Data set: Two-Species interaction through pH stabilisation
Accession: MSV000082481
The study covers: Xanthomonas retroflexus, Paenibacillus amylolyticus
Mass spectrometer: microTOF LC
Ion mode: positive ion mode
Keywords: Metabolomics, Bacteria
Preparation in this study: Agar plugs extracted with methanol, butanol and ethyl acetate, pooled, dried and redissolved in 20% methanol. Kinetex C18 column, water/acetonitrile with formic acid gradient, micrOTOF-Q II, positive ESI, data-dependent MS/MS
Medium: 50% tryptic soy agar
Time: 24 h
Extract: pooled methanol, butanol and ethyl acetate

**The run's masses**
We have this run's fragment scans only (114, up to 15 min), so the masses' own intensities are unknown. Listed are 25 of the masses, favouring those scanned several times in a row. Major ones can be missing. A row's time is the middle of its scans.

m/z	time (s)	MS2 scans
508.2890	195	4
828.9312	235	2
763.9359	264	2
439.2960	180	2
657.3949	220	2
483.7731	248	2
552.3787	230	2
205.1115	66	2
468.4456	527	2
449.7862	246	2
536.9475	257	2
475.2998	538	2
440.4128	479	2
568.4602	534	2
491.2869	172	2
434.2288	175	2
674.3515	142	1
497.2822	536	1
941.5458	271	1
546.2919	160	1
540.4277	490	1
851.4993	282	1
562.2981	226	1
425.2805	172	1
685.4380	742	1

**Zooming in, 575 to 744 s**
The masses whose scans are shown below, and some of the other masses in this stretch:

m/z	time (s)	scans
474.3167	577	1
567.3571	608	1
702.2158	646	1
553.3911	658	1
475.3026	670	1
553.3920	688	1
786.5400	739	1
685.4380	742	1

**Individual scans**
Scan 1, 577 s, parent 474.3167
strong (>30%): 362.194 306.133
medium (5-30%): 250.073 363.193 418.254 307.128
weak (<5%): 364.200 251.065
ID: Best ion formula, uncertain: C28H45NO3P+. A better scan would help confirm this.

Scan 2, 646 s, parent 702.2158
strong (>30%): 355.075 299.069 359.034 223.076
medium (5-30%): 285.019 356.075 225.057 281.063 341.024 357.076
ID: Likely siloxane background ion. A better scan would help confirm this. (p = 0.91)

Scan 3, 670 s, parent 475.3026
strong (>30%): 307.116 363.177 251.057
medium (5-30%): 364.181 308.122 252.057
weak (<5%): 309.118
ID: Best ion formula, uncertain: C28H44O4P+. A better scan would help confirm this. Some main peaks are unassigned, so the spectrum may be mixed.

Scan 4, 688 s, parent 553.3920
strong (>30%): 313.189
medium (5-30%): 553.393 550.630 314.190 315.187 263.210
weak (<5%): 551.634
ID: Best ion formula, uncertain: C30H58NaO5S+. A better scan would help confirm this. Some main peaks are unassigned, so the spectrum may be mixed.

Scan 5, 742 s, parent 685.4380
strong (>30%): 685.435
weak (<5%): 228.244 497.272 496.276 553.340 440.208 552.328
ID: Likely Tris(2,4-di-tert-butylphenyl)phosphate, CC(C)(C)c1ccc(OP(=O)(Oc2ccc(C(C)(C)C)cc2C(C)(C)C)Oc2ccc(C(C)(C)C)cc2C(C)(C)C)c(C(C)(C)C)c1 (C42H63O4P, [M+Na]+). (p = 0.73). Likely class: Organic phosphoric acids and derivatives. This ion alone may not settle the call.
Fragment ions: 553.340 C32H51NaO4P+; 685.435 C42H63NaO4P+ precursor

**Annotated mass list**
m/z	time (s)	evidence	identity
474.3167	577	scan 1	tentatively C28H45NO3P+
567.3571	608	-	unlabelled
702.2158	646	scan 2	probably a siloxane background ion
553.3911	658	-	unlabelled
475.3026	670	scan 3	tentatively C28H44O4P+ (the spectrum may be mixed)
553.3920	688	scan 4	tentatively C30H58NaO5S+ (the spectrum may be mixed)
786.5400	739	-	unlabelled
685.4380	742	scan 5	likely Tris(2,4-di-tert-butylphenyl)phosphate, C42H63O4P [M+Na]+, usually a lab contaminant